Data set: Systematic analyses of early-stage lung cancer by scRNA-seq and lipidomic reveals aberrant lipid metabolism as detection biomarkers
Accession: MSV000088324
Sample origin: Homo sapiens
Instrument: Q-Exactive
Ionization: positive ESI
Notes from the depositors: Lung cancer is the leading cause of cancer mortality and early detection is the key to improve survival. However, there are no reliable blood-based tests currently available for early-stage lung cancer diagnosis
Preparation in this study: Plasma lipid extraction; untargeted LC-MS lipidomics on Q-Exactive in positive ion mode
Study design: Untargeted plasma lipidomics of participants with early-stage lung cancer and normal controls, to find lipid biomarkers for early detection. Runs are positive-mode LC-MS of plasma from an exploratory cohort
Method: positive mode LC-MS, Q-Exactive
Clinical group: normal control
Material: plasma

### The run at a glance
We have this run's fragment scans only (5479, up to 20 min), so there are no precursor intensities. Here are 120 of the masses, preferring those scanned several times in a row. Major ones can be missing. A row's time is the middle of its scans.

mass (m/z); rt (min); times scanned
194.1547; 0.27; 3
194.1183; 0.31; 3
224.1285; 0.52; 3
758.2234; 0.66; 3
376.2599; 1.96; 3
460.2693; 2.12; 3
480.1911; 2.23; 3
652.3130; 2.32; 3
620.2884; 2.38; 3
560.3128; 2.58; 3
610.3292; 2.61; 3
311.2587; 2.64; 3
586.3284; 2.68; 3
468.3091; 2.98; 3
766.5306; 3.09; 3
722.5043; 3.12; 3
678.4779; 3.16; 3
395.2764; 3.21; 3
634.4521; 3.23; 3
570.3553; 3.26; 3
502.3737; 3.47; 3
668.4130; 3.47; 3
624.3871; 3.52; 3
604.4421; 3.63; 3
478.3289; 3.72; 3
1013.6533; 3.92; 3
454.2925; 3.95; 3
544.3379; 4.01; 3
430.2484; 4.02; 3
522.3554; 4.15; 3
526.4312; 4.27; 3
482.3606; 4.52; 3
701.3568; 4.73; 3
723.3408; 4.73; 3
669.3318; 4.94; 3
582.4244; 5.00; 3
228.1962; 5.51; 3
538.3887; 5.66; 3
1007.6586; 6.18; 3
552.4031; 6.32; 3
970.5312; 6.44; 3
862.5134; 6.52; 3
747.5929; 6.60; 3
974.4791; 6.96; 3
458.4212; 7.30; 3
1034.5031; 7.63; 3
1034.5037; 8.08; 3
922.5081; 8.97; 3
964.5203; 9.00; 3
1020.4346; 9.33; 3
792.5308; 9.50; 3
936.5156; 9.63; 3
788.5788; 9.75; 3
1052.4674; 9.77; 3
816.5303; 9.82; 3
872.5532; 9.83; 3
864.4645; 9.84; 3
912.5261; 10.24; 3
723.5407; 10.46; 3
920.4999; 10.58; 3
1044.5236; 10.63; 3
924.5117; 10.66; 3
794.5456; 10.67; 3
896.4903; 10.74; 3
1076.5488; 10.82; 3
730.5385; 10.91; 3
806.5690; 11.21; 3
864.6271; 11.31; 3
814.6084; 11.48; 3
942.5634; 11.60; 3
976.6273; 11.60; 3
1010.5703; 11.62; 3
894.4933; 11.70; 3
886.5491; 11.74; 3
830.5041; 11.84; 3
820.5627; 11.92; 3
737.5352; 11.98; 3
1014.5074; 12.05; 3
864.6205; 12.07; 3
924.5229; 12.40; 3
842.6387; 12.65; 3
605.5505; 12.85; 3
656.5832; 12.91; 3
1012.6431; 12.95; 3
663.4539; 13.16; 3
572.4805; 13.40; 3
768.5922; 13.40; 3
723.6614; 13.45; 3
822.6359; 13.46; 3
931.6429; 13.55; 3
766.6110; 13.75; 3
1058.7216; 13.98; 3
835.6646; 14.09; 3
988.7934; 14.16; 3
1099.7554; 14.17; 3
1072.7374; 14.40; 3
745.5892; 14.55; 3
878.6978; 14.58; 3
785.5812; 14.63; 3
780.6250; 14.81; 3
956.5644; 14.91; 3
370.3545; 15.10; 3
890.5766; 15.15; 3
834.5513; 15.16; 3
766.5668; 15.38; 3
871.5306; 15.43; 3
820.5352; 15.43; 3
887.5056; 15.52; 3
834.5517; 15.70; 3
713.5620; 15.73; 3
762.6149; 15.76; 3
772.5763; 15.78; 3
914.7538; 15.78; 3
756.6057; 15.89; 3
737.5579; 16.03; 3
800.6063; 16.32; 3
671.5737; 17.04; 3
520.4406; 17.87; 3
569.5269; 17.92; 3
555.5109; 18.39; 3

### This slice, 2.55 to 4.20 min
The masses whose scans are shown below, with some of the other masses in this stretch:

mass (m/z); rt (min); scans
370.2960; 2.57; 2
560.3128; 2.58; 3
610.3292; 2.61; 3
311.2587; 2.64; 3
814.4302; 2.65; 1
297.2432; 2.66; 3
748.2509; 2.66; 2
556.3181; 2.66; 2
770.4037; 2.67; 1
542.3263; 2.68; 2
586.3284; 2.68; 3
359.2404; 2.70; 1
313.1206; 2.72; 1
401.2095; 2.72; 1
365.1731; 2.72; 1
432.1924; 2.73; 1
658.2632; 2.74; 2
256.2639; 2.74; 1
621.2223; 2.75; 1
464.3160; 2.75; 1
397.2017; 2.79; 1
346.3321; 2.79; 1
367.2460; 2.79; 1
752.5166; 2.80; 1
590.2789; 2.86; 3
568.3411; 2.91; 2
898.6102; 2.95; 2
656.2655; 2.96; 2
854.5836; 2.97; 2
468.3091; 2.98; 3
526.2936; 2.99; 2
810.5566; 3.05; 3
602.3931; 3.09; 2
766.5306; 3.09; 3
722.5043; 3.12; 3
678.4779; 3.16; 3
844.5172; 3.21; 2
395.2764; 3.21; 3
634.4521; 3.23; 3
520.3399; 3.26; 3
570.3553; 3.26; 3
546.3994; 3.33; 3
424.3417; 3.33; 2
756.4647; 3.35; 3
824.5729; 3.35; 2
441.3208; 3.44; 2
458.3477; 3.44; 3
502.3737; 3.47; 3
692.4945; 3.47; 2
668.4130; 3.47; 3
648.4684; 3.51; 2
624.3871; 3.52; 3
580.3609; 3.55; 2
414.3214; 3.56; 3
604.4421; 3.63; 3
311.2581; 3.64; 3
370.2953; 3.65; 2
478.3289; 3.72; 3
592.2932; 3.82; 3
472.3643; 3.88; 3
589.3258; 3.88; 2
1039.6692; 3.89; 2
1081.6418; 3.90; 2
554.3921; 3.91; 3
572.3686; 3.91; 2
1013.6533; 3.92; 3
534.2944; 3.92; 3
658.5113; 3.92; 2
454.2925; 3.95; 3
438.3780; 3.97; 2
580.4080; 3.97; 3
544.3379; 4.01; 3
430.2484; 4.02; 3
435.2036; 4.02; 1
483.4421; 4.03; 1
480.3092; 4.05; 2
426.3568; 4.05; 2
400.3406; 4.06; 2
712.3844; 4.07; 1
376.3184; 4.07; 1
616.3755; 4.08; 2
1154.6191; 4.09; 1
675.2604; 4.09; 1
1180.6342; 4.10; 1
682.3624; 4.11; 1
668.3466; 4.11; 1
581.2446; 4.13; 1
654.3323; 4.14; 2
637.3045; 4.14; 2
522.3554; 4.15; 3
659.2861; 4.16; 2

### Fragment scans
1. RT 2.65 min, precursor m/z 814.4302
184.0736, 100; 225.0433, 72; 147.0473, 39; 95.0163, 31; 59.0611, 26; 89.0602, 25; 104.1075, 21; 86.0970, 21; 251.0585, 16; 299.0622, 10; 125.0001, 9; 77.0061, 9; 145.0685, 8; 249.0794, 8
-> Small ions: 104.1075 C5H14NO+, 89.0602 C4H9O2+, 86.0970 C5H12N+, 59.0611 C2H7N2+. Possible markers: 104.1075 (choline), 89.0602 (polyethylene glycol unit).

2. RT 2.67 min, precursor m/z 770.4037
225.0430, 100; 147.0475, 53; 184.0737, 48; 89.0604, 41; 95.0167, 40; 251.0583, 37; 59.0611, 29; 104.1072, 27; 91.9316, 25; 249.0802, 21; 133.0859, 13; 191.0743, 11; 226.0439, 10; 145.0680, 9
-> Small ions: 104.1072 C5H14NO+, 89.0604 C4H9O2+, 59.0611 C2H7N2+. Possible markers: 104.1072 (choline), 89.0604 (polyethylene glycol unit).

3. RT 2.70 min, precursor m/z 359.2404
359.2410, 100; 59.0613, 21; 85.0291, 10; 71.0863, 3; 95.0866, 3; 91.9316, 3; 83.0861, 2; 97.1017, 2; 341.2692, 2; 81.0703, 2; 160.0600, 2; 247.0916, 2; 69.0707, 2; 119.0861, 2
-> The ion is C17H36NaO6+. This ion alone may not settle the call.

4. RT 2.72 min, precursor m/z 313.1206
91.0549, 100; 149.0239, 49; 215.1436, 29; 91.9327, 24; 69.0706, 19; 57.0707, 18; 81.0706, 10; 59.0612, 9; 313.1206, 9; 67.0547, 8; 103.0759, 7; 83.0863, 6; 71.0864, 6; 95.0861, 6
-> Tentative composition C14H21N2O4S+. The call may need more than this one scan. Confidence 0.70.
Ranked candidates for C14H20N2O4S [M+H]+: Methionyl-tyrosine, CSCCC(N)C(=O)NC(Cc1ccc(O)cc1)C(=O)O (47%); none of these (53%)

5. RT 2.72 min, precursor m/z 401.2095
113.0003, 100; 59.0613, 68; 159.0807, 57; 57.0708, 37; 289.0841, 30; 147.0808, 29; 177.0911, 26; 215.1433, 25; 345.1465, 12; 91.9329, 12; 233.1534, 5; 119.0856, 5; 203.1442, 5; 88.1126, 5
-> Small ions: 119.0856 C9H11+, 88.1126 C5H14N+, 59.0613 C2H7N2+, 57.0708 C4H9+.

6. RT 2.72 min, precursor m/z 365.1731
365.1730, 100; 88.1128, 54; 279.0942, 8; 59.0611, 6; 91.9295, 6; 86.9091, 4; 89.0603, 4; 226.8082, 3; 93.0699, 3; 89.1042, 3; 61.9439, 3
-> Small ions: 93.0699 C7H9+, 89.0603 C4H9O2+, 88.1128 C5H14N+, 59.0611 C2H7N2+.

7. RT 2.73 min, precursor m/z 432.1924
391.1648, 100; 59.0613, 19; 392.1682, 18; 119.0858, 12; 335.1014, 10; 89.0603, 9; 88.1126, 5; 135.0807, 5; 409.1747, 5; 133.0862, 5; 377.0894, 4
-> Small ions: 119.0858 C9H11+, 89.0603 C4H9O2+, 88.1126 C5H14N+, 59.0613 C2H7N2+. Formula candidates: C25H26N3O4+ 0.21.

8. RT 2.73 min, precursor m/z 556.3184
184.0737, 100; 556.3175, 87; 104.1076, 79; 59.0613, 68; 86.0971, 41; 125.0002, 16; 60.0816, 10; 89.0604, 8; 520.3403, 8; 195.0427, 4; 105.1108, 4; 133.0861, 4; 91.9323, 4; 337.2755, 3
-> Small ions: 104.1076 C5H14NO+, 89.0604 C4H9O2+, 86.0971 C5H12N+, 60.0816 C3H10N+, 59.0613 C2H7N2+. Possible markers: 104.1076 (choline).

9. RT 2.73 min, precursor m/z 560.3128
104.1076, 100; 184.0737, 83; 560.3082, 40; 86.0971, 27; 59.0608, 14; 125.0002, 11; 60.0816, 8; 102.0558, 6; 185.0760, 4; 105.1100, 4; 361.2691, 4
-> Small ions: 104.1076 C5H14NO+, 102.0558 C4H8NO2+, 86.0971 C5H12N+, 60.0816 C3H10N+, 59.0608 C2H7N2+. Possible markers: 104.1076 (choline).

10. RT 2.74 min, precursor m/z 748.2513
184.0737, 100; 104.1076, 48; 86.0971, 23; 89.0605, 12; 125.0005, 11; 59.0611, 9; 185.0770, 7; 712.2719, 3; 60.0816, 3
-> Small ions: 104.1076 C5H14NO+, 89.0605 C4H9O2+, 86.0971 C5H12N+, 59.0611 C2H7N2+. Possible markers: 104.1076 (choline).

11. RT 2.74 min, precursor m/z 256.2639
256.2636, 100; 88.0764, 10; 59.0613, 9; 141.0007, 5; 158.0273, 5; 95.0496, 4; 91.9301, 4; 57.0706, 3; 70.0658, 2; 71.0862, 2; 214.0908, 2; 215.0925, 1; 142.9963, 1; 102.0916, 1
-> Likely formula C16H33NO ([M+H]+, ion C16H34NO+).

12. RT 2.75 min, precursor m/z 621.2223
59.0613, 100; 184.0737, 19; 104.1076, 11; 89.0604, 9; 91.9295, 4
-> Small ions: 104.1076 C5H14NO+, 89.0604 C4H9O2+, 59.0613 C2H7N2+.

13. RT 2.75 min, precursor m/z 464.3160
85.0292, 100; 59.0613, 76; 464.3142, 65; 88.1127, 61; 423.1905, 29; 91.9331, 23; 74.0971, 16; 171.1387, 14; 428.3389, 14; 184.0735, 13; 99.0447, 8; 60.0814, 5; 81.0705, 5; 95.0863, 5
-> Small ions: 88.1127 C5H14N+, 85.0292 C4H5O2+, 74.0971 C4H12N+, 59.0613 C2H7N2+. Possible markers: 85.0292 (the acylcarnitine marker).

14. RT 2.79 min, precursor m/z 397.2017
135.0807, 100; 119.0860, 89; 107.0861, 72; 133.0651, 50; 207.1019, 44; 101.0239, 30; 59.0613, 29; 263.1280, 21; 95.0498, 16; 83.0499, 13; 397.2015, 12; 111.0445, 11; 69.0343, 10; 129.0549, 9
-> Likely formula C24H28O5 ([M+H]+, ion C24H29O5+). Confidence 0.74.

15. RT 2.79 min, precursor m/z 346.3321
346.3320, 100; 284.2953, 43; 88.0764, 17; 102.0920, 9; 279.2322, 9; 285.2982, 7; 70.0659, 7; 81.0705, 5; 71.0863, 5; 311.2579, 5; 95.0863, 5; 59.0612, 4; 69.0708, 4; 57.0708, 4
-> Tentatively 2-[2-(2-hydroxyethoxy)ethyl-tetradecylamino]ethanol, CCCCCCCCCCCCCCN(CCO)CCOCCO or a related isomer (C20H43NO3, [M+H]+). Confidence 0.50.

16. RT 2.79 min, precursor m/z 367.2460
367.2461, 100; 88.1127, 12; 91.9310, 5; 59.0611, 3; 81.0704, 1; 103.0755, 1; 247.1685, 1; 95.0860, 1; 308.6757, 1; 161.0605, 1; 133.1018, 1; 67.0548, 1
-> Tentative composition C19H36NaO5+. This ion alone may not settle the call.

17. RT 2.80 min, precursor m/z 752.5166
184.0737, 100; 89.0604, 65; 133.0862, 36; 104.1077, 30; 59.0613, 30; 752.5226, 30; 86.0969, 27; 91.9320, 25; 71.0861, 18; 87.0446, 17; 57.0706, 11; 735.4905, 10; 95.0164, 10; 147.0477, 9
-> Small ions: 104.1077 C5H14NO+, 89.0604 C4H9O2+, 86.0969 C5H12N+, 71.0861 C5H11+, 59.0613 C2H7N2+. Possible markers: 104.1077 (choline), 89.0604 (polyethylene glycol unit).

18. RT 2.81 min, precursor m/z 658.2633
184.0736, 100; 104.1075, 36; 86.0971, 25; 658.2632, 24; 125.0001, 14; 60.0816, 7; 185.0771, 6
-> Small ions: 104.1075 C5H14NO+, 86.0971 C5H12N+, 60.0816 C3H10N+. Possible markers: 104.1075 (choline).

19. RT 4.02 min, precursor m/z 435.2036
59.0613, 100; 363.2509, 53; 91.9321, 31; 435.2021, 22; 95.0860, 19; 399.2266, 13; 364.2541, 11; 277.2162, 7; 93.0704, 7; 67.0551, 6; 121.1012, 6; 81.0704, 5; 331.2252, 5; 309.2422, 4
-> Small ions: 121.1012 C9H13+, 95.0860 C7H11+, 93.0704 C7H9+, 67.0551 C5H7+, 59.0613 C2H7N2+.

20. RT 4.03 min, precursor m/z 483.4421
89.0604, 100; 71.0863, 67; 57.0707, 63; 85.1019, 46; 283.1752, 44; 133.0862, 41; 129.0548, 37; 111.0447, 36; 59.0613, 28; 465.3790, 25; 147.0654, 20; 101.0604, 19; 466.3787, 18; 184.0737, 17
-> Likely formula C30H58O4 ([M+H]+, ion C30H59O4+). Confidence 0.76. Class: Fatty Acyls.
Ranked candidates for C30H58O4 [M+H]+: bis(10-methylundecyl) hexanedioate, CC(C)CCCCCCCCCOC(=O)CCCCC(=O)OCCCCCCCCCC(C)C (7%); didodecyl hexanedioate, CCCCCCCCCCCCOC(=O)CCCCC(=O)OCCCCCCCCCCCC (4%); none of these (89%)

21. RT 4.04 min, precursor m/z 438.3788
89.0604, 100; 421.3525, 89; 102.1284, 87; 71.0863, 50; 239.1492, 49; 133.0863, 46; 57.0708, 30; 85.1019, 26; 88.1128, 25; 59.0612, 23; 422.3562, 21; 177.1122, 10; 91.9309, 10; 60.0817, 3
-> Mass differences fit NH3 to 421.3525. Tentative composition C23H52NO6+. Confidence 0.77. Class: Organooxygen compounds.

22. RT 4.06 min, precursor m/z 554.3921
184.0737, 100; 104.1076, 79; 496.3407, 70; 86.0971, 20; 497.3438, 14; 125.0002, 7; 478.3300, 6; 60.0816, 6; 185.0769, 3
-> Likely formula C26H53N2O7P ([M+NH4]+, ion C26H57N3O7P+). Confidence 0.72.

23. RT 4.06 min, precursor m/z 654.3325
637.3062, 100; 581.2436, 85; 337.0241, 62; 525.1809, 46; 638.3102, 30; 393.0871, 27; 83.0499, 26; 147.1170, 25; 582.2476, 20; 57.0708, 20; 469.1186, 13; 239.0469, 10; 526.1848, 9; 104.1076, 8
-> Mass differences fit NH3 to 637.3062. Tentative composition C33H54NO8P2+. Confidence 0.79.
Ranked candidates for C33H50O8P2 [M+NH4]+: CC(C)(C)c1ccc(OP2(=O)OCC3(CO2)COP(=O)(Oc2ccc(C(C)(C)C)cc2C(C)(C)C)OC3)c(C(C)(C)C)c1 (51%); none of these (49%)

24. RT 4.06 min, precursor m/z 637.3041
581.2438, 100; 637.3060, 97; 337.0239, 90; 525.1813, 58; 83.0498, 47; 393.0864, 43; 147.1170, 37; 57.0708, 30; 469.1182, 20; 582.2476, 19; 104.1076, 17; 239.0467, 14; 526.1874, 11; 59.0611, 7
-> Mass differences fit C4H8 to 581.2438. Tentative composition C33H51O8P2+. Confidence 0.66.

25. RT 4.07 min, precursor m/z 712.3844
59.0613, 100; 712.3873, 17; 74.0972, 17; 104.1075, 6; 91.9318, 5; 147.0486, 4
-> Small ions: 104.1075 C5H14NO+, 74.0972 C4H12N+, 59.0613 C2H7N2+.

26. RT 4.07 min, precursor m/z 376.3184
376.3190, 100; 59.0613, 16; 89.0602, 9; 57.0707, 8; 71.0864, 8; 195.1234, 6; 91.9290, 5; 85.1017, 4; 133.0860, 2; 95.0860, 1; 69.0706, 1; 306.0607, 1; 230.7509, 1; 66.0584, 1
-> Small ions: 89.0602 C4H9O2+, 85.1017 C6H13+, 71.0864 C5H11+, 59.0613 C2H7N2+, 57.0707 C4H9+. Possible markers: 89.0602 (polyethylene glycol unit).

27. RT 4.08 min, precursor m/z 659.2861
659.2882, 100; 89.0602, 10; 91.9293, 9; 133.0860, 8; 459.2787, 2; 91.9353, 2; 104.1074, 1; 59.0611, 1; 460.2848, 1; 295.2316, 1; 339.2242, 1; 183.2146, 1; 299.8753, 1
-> Tentatively CC(C)(C)c1ccc(OP2(=O)OCC3(CO2)COP(=O)(Oc2ccc(C(C)(C)C)cc2C(C)(C)C)OC3)c(C(C)(C)C)c1 (C33H50O8P2, [M+Na]+). This ion alone may not settle the call. Confidence 0.60.

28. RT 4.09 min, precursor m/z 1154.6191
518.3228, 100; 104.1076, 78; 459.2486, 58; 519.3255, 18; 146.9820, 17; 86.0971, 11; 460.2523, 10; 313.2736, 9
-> Small ions: 104.1076 C5H14NO+, 86.0971 C5H12N+. Possible markers: 104.1076 (choline).

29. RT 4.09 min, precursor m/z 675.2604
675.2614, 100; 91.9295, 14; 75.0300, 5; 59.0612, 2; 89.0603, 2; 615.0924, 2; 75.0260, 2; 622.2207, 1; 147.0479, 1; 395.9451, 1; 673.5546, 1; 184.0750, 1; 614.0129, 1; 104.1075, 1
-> Comes out with scan 27, and together they fit one molecule, C33H50O8P2, as [M+Na]+ there and [M+K]+ here. The ion is then C33H50KO8P2+.

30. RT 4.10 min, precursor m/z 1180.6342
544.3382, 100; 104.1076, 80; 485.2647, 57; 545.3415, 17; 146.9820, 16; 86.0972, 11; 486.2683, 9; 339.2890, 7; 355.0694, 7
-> Small ions: 104.1076 C5H14NO+, 86.0972 C5H12N+. Possible markers: 104.1076 (choline).

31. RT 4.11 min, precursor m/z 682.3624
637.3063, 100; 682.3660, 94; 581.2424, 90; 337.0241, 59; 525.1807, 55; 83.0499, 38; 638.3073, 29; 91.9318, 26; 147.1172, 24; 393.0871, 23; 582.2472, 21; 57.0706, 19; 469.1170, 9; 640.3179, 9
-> Mass differences fit C2H7N to 637.3063. Small ions: 147.1172 C11H15+, 57.0706 C4H9+. Formula candidates: C35H56NO10S+ 0.09.

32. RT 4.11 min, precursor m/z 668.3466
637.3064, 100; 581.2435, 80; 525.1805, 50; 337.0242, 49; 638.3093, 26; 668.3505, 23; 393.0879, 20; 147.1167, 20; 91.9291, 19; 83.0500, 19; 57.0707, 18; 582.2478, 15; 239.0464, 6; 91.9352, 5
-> Mass differences fit CH5N to 637.3064. Small ions: 57.0707 C4H9+.

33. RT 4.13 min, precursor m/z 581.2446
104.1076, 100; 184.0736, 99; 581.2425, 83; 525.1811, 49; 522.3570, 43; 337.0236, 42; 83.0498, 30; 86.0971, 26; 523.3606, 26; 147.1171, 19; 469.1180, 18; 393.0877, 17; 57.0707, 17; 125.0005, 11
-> Small ions: 147.1171 C11H15+, 104.1076 C5H14NO+, 86.0971 C5H12N+, 57.0707 C4H9+. Possible markers: 104.1076 (choline).

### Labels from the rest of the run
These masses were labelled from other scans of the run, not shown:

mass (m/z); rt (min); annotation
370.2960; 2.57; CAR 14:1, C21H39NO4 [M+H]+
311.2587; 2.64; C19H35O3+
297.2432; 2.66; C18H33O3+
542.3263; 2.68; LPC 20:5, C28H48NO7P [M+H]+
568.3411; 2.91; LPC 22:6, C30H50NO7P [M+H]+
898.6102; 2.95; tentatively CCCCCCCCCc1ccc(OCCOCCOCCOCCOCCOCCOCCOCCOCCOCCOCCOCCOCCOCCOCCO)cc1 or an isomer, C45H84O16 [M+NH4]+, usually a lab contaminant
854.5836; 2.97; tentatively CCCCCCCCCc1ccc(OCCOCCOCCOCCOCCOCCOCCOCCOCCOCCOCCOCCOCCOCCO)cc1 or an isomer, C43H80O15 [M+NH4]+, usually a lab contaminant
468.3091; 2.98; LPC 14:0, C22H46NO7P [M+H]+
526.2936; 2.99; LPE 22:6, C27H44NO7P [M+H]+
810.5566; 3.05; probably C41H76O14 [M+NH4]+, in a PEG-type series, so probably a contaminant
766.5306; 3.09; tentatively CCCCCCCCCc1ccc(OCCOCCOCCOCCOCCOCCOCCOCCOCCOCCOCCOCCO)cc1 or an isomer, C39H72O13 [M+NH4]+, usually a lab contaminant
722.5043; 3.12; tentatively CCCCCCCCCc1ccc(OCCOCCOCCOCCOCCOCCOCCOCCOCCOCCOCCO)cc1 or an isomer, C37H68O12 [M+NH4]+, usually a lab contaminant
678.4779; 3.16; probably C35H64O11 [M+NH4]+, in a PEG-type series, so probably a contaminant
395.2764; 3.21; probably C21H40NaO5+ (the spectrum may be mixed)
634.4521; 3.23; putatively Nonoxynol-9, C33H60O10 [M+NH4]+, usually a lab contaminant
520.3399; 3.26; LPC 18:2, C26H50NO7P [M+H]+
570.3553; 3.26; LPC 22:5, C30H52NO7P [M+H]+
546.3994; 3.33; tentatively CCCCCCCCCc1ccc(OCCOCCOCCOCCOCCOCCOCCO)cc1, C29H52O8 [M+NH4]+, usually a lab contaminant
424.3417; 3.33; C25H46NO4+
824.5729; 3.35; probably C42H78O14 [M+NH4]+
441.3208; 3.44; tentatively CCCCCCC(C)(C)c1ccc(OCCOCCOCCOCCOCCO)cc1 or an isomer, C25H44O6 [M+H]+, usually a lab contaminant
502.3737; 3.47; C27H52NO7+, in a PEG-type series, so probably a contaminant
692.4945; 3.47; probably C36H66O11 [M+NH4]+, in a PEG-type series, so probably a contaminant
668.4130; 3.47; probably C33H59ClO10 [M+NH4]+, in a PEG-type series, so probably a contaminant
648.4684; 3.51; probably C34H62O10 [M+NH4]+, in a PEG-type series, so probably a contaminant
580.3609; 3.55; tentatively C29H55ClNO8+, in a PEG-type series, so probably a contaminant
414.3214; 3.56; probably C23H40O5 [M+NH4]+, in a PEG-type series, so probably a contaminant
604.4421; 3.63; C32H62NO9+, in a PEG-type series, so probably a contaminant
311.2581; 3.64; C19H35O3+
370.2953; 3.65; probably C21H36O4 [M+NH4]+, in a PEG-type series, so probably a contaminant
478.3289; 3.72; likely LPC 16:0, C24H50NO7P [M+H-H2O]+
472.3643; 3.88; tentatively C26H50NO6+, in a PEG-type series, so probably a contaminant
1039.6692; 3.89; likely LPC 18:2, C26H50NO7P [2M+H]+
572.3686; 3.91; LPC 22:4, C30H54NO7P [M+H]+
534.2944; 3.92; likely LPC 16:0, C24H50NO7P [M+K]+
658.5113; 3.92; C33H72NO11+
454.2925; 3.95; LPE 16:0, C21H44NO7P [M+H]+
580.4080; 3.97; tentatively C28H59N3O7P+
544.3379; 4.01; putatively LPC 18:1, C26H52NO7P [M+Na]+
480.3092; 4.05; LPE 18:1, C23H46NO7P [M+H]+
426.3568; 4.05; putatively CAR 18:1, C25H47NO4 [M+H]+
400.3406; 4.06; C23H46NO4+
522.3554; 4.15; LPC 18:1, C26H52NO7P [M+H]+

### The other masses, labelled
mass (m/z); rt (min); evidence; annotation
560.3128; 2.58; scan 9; no label
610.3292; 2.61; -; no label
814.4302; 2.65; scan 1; no label
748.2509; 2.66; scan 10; no label
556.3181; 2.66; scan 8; no label
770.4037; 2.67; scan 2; no label
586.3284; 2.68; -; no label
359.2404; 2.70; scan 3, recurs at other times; probably C17H36NaO6+ (perhaps background, or a peak's tail)
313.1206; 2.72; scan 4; tentatively C14H21N2O4S+
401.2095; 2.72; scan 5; no label
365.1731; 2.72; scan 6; no label
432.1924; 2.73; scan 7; no label
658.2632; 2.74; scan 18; no label
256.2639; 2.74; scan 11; probably C16H33NO [M+H]+
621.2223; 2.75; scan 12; no label
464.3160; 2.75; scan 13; no label
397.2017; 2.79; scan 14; probably C24H28O5 [M+H]+
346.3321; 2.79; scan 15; tentatively 2-[2-(2-hydroxyethoxy)ethyl-tetradecylamino]ethanol or an isomer, C20H43NO3 [M+H]+, usually a lab contaminant
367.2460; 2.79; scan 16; tentatively C19H36NaO5+
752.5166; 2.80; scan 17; no label
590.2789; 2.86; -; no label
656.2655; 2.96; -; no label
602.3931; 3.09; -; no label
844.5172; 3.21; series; probably a PEG-type polymer or detergent, in a series with steps of C2H4O
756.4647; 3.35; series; probably a PEG-type polymer or detergent, in a series with steps of C2H4O
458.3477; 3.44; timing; probably [M+NH4]+ of the molecule that gives 441.3208 (tentatively CCCCCCC(C)(C)c1ccc(OCCOCCOCCOCCOCCO)cc1 or an isomer), usually a lab contaminant
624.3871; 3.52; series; probably a PEG-type polymer or detergent, in a series with steps of C2H4O
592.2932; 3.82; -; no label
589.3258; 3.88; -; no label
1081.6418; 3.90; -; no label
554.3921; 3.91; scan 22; probably C26H53N2O7P [M+NH4]+
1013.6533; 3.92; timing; probably [2M+Na]+ of the molecule that gives 534.2944 (likely LPC 16:0)
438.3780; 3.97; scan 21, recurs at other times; tentatively C23H52NO6+ (perhaps background, or a peak's tail)
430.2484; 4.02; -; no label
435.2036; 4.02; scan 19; no label
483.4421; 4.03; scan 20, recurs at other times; probably C30H58O4 [M+H]+ (perhaps background, or a peak's tail)
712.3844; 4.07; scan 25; no label
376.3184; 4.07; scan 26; no label
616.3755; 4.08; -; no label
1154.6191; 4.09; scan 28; no label
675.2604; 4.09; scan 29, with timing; probably [M+K]+ of the molecule that gives 659.2861 (C33H50O8P2), usually a lab contaminant
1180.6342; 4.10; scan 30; no label
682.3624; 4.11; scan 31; no label
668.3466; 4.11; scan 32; no label
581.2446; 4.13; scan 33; no label
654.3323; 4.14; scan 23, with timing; probably [M+NH4]+ of the molecule that gives 659.2861 (C33H50O8P2), usually a lab contaminant
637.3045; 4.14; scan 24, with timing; probably [M+H]+ of the molecule that gives 659.2861 (C33H50O8P2), usually a lab contaminant
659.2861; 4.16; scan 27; tentatively CC(C)(C)c1ccc(OP2(=O)OCC3(CO2)COP(=O)(Oc2ccc(C(C)(C)C)cc2C(C)(C)C)OC3)c(C(C)(C)C)c1, C33H50O8P2 [M+Na]+, usually a lab contaminant

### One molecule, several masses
- At 3.44 min, 2 masses probably come from one molecule, tentatively CCCCCCC(C)(C)c1ccc(OCCOCCOCCOCCOCCO)cc1 or an isomer (C25H44O6), usually a lab contaminant: 441.3208 [M+H]+ and 458.3477 [M+NH4]+.
- At 3.92 min, 2 masses probably come from one molecule, likely LPC 16:0 (C24H50NO7P): 534.2944 [M+K]+ and 1013.6533 [2M+Na]+.
- At 4.16 min, 4 masses probably come from one molecule, tentatively CC(C)(C)c1ccc(OP2(=O)OCC3(CO2)COP(=O)(Oc2ccc(C(C)(C)C)cc2C(C)(C)C)OC3)c(C(C)(C)C)c1 (C33H50O8P2), usually a lab contaminant: 659.2861 [M+Na]+, 637.3045 [M+H]+, 654.3323 [M+NH4]+ and 675.2604 [M+K]+.